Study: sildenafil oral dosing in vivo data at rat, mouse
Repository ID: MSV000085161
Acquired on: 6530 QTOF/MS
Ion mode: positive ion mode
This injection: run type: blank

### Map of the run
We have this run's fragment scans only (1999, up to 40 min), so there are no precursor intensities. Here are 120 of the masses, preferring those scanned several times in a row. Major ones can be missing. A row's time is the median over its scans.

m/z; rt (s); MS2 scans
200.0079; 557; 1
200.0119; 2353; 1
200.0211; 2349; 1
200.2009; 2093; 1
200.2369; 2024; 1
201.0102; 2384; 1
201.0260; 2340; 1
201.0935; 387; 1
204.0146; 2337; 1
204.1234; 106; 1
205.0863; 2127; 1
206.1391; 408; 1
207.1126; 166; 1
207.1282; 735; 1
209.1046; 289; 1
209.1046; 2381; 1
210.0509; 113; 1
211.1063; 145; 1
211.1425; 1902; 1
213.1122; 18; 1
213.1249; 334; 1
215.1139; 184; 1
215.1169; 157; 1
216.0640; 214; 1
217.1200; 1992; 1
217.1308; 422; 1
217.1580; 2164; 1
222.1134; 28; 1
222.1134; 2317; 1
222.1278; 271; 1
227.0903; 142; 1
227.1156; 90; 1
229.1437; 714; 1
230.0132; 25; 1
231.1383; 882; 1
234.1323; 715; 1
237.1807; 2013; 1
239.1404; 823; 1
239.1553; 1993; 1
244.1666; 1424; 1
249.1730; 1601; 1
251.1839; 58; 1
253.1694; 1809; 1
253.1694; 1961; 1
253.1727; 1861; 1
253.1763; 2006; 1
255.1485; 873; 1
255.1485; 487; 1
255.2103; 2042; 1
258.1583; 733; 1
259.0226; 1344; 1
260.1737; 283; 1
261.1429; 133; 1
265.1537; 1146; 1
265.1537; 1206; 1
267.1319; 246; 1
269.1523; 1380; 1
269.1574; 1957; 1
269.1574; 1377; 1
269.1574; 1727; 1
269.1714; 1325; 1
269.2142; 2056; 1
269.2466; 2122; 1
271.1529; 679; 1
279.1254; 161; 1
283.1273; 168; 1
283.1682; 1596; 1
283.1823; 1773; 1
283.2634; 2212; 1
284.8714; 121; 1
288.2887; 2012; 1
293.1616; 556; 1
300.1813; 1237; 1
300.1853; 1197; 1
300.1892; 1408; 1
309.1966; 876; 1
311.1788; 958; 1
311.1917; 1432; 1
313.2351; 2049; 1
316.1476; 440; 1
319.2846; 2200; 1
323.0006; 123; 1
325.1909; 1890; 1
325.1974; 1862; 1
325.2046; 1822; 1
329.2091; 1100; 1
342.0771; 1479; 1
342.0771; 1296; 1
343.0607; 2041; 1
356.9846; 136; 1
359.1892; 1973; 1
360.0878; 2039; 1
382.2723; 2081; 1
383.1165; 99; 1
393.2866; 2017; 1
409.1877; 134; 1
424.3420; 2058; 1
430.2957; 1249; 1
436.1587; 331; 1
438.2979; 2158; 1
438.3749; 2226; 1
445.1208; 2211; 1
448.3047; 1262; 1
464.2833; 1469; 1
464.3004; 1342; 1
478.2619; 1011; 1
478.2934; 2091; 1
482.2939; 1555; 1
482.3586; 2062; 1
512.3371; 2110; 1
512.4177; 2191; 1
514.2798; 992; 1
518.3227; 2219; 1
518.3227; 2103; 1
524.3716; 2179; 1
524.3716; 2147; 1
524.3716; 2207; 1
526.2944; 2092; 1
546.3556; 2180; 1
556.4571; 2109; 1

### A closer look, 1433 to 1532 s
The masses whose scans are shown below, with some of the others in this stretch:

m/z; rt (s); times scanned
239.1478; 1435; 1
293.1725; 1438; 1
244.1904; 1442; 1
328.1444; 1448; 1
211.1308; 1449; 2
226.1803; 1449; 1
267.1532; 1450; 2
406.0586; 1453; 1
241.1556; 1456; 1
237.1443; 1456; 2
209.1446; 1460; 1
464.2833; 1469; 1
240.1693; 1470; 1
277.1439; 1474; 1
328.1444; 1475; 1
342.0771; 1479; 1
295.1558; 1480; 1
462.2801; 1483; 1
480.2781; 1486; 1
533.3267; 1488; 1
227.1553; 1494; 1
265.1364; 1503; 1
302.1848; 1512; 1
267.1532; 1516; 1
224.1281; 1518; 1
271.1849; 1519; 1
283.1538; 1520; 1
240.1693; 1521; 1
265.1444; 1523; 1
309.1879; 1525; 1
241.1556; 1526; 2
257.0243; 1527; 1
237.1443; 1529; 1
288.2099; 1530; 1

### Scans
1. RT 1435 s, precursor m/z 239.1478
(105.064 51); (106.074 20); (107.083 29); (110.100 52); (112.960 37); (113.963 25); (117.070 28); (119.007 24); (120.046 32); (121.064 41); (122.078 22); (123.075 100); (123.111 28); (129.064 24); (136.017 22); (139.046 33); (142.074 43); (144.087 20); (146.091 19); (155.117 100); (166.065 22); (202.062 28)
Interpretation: No formula scored well. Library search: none.

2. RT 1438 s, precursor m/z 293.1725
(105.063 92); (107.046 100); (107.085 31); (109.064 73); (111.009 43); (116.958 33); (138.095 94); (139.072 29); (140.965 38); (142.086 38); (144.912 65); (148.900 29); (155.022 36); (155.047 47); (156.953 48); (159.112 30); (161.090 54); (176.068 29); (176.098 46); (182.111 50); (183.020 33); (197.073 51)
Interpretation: Ion formula probably C15H26NaO4+. Some main peaks are unassigned, so the spectrum may be mixed.

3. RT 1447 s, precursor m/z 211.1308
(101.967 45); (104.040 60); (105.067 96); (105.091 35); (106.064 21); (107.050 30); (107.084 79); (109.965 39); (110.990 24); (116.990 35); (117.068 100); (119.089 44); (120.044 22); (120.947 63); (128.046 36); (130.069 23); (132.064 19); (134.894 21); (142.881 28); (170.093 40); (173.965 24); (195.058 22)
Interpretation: Ion formula probably C10H20NaO3+. Some main peaks are unassigned, so the spectrum may be mixed.

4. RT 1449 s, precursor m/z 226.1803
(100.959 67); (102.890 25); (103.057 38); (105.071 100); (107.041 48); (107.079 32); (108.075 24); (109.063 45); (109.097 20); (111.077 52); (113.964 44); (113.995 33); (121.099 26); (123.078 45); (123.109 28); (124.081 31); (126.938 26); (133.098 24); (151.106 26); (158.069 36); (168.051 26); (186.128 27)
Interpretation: Ion formula probably C13H24NO2+. Another ion of the same compound would help confirm this. Some main peaks are unassigned, so the spectrum may be mixed.

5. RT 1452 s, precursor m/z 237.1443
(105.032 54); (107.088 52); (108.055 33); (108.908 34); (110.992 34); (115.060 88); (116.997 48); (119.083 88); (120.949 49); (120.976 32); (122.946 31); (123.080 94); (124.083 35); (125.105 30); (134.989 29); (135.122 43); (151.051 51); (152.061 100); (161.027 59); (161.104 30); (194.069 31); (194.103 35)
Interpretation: Small ions: 108.055 C5H6N3+. No formula scored well. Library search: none.

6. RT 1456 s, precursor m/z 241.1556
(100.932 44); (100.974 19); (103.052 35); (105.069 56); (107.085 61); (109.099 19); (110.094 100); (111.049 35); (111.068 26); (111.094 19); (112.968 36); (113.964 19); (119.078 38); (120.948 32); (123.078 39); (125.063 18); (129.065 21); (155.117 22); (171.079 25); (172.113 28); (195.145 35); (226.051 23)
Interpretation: Ion formula probably C12H21N2O3+. A better scan would help confirm this. Some main peaks are unassigned, so the spectrum may be mixed.

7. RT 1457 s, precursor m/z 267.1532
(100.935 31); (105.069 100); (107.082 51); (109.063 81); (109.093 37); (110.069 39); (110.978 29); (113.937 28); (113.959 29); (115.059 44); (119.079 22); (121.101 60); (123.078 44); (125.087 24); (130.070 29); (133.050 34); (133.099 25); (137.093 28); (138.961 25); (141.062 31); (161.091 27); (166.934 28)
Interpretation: Small ions: 121.101 C9H13+, 107.082 C3H11N2O2+. No formula scored well. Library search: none.

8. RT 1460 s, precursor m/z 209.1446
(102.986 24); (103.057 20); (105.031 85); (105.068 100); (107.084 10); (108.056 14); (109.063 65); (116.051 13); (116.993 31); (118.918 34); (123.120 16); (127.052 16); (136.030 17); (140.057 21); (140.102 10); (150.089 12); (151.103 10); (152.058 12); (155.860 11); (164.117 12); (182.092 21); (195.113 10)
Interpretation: No formula scored well. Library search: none.

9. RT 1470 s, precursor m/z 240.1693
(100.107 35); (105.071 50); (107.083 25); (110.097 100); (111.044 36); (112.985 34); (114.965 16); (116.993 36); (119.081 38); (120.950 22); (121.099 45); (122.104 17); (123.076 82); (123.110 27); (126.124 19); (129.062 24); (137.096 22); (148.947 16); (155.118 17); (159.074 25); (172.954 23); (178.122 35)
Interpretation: Small ions: 137.096 C9H13O+, 119.081 C4H11N2O2+, 111.044 C6H7O2+, 110.097 C7H12N+. No formula scored well. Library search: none.

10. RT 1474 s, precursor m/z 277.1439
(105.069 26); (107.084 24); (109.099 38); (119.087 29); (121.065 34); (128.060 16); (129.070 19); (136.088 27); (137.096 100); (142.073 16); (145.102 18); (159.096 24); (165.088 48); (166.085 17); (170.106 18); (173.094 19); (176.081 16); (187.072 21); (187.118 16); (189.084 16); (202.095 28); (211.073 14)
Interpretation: Ion formula probably C16H21O4+. Some main peaks are unassigned, so the spectrum may be mixed.

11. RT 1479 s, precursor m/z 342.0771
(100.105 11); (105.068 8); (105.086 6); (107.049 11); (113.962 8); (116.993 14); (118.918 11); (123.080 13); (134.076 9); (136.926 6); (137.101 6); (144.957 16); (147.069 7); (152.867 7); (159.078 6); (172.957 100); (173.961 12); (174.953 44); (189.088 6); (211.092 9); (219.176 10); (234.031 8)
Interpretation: Ion formula probably C15H18Cl2N3O2+. Some main peaks are unassigned, so the spectrum may be mixed.

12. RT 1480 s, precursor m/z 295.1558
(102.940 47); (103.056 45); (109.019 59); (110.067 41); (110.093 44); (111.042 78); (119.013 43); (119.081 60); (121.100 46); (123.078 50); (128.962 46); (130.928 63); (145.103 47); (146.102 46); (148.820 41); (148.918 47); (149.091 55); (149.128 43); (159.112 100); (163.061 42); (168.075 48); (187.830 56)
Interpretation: No formula scored well. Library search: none.

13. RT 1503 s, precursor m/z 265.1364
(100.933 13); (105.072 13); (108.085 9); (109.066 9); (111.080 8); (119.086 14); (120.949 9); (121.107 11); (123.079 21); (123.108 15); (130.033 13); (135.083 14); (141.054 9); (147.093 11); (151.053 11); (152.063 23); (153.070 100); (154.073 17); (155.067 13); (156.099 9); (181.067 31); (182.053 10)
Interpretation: Small ions: 111.080 C7H11O+. No formula scored well. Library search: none.

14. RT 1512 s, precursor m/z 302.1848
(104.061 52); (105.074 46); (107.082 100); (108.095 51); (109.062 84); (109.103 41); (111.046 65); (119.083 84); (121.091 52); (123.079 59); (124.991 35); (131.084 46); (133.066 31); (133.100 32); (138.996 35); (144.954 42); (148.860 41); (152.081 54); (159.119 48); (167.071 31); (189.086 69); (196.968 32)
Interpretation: Small ions: 107.082 C3H11N2O2+. No formula scored well. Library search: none.

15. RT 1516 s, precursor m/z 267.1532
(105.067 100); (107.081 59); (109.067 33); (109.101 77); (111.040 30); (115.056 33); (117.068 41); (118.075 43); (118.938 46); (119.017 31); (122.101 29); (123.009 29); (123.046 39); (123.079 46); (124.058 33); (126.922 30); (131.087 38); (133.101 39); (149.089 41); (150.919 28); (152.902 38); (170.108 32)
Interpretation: Small ions: 133.101 C10H13+, 109.101 C8H13+, 107.081 C3H11N2O2+. No formula scored well. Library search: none.

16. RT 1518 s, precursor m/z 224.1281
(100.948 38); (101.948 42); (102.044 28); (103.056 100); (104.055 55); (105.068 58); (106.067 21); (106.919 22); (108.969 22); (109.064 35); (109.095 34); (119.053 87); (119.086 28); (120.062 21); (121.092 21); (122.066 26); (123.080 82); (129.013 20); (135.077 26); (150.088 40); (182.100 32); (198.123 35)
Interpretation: Ion formula probably C12H18NO3+. Some main peaks are unassigned, so the spectrum may be mixed.

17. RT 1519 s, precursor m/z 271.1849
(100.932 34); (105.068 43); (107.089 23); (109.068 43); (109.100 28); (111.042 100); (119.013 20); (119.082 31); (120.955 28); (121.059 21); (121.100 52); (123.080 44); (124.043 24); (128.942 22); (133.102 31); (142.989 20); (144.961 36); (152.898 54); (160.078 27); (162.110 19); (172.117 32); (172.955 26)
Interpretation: No formula scored well. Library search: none.

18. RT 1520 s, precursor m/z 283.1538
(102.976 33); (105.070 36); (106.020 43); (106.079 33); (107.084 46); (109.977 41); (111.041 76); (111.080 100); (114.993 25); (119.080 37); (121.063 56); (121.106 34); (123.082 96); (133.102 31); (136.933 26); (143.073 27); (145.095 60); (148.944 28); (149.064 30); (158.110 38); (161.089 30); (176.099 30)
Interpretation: Ion formula probably C15H23O5+. Some main peaks are unassigned, so the spectrum may be mixed.

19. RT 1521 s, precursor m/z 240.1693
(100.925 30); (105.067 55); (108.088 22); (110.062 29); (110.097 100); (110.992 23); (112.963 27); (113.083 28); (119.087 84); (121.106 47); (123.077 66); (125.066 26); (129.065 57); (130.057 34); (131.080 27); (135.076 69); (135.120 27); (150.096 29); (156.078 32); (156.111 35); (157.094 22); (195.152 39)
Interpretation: Small ions: 110.097 C7H12N+. No formula scored well. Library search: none.

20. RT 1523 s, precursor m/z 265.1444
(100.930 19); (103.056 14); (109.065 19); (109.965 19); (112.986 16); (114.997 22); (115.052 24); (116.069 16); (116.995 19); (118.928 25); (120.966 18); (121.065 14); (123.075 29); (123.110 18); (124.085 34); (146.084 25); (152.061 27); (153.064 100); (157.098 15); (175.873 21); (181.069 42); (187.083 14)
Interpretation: Ion formula probably C15H21O4+. A better scan would help confirm this. Some main peaks are unassigned, so the spectrum may be mixed.

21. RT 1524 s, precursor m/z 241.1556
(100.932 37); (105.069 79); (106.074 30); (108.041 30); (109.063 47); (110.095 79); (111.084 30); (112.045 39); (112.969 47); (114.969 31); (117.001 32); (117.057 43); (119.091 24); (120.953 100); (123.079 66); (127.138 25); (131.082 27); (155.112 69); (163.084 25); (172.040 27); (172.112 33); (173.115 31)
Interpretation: Ion formula probably C12H21N2O3+. A better scan would help confirm this. Some main peaks are unassigned, so the spectrum may be mixed.

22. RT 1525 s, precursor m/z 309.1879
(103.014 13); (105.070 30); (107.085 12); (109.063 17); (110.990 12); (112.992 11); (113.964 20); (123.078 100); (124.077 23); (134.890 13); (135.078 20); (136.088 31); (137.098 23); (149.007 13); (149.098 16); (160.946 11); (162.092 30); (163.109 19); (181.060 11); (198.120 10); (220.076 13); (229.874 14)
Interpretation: Small ions: 107.085 C8H11+, 105.070 C8H9+. No formula scored well. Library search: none.

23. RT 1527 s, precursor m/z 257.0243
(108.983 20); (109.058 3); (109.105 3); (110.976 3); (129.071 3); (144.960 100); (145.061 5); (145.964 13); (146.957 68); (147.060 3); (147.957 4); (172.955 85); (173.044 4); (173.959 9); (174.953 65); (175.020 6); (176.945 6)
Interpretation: Likely inorganic or metal-containing ion. Estimated probability 0.80.

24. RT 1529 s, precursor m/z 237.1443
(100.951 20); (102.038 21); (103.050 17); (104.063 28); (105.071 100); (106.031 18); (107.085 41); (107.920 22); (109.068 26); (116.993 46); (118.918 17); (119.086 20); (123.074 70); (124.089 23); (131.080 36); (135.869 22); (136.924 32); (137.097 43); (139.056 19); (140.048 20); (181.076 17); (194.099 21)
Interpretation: Small ions: 103.050 C3H7N2O2+. No formula scored well. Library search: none.

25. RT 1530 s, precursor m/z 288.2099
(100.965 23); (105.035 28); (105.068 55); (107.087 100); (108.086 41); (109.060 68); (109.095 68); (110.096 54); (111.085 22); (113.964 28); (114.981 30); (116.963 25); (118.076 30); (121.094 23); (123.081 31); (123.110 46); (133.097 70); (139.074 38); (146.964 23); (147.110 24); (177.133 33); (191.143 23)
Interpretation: No formula scored well. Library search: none.

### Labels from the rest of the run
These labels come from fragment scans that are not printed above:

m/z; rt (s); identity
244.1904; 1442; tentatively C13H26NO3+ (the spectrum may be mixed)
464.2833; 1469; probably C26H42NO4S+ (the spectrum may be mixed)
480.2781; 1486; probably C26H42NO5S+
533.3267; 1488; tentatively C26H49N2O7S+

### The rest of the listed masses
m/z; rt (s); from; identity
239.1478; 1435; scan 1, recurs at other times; unknown (perhaps background, or a peak's tail)
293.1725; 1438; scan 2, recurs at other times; tentatively C15H26NaO4+ (the spectrum may be mixed) (perhaps background, or a peak's tail)
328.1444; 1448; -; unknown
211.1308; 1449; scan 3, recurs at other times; tentatively C10H20NaO3+ (the spectrum may be mixed) (perhaps background, or a peak's tail)
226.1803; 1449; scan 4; tentatively C13H24NO2+ (the spectrum may be mixed)
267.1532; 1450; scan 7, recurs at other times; unknown (perhaps background, or a peak's tail)
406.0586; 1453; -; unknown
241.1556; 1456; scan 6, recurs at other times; tentatively C12H21N2O3+ (the spectrum may be mixed) (perhaps background, or a peak's tail)
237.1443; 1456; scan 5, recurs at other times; unknown (perhaps background, or a peak's tail)
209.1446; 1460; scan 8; unknown
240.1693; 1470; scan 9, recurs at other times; unknown (perhaps background, or a peak's tail)
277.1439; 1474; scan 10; tentatively C16H21O4+ (the spectrum may be mixed)
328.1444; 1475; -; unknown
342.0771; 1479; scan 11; tentatively C15H18Cl2N3O2+ (the spectrum may be mixed)
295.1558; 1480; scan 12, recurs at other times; unknown (perhaps background, or a peak's tail)
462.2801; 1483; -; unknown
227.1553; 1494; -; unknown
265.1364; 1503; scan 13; unknown
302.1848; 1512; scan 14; unknown
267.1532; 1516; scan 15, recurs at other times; unknown (perhaps background, or a peak's tail)
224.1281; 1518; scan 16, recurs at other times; tentatively C12H18NO3+ (the spectrum may be mixed) (perhaps background, or a peak's tail)
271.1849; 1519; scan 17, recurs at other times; unknown (perhaps background, or a peak's tail)
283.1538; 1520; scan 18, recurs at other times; tentatively C15H23O5+ (the spectrum may be mixed) (perhaps background, or a peak's tail)
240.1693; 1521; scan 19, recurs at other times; unknown (perhaps background, or a peak's tail)
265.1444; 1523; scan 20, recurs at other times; tentatively C15H21O4+ (the spectrum may be mixed) (perhaps background, or a peak's tail)
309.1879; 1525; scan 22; unknown
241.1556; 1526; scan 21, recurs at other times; tentatively C12H21N2O3+ (the spectrum may be mixed) (perhaps background, or a peak's tail)
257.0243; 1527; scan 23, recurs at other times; probably an inorganic or metal-containing ion (perhaps background, or a peak's tail)
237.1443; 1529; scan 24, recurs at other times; unknown (perhaps background, or a peak's tail)
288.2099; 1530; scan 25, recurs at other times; unknown (perhaps background, or a peak's tail)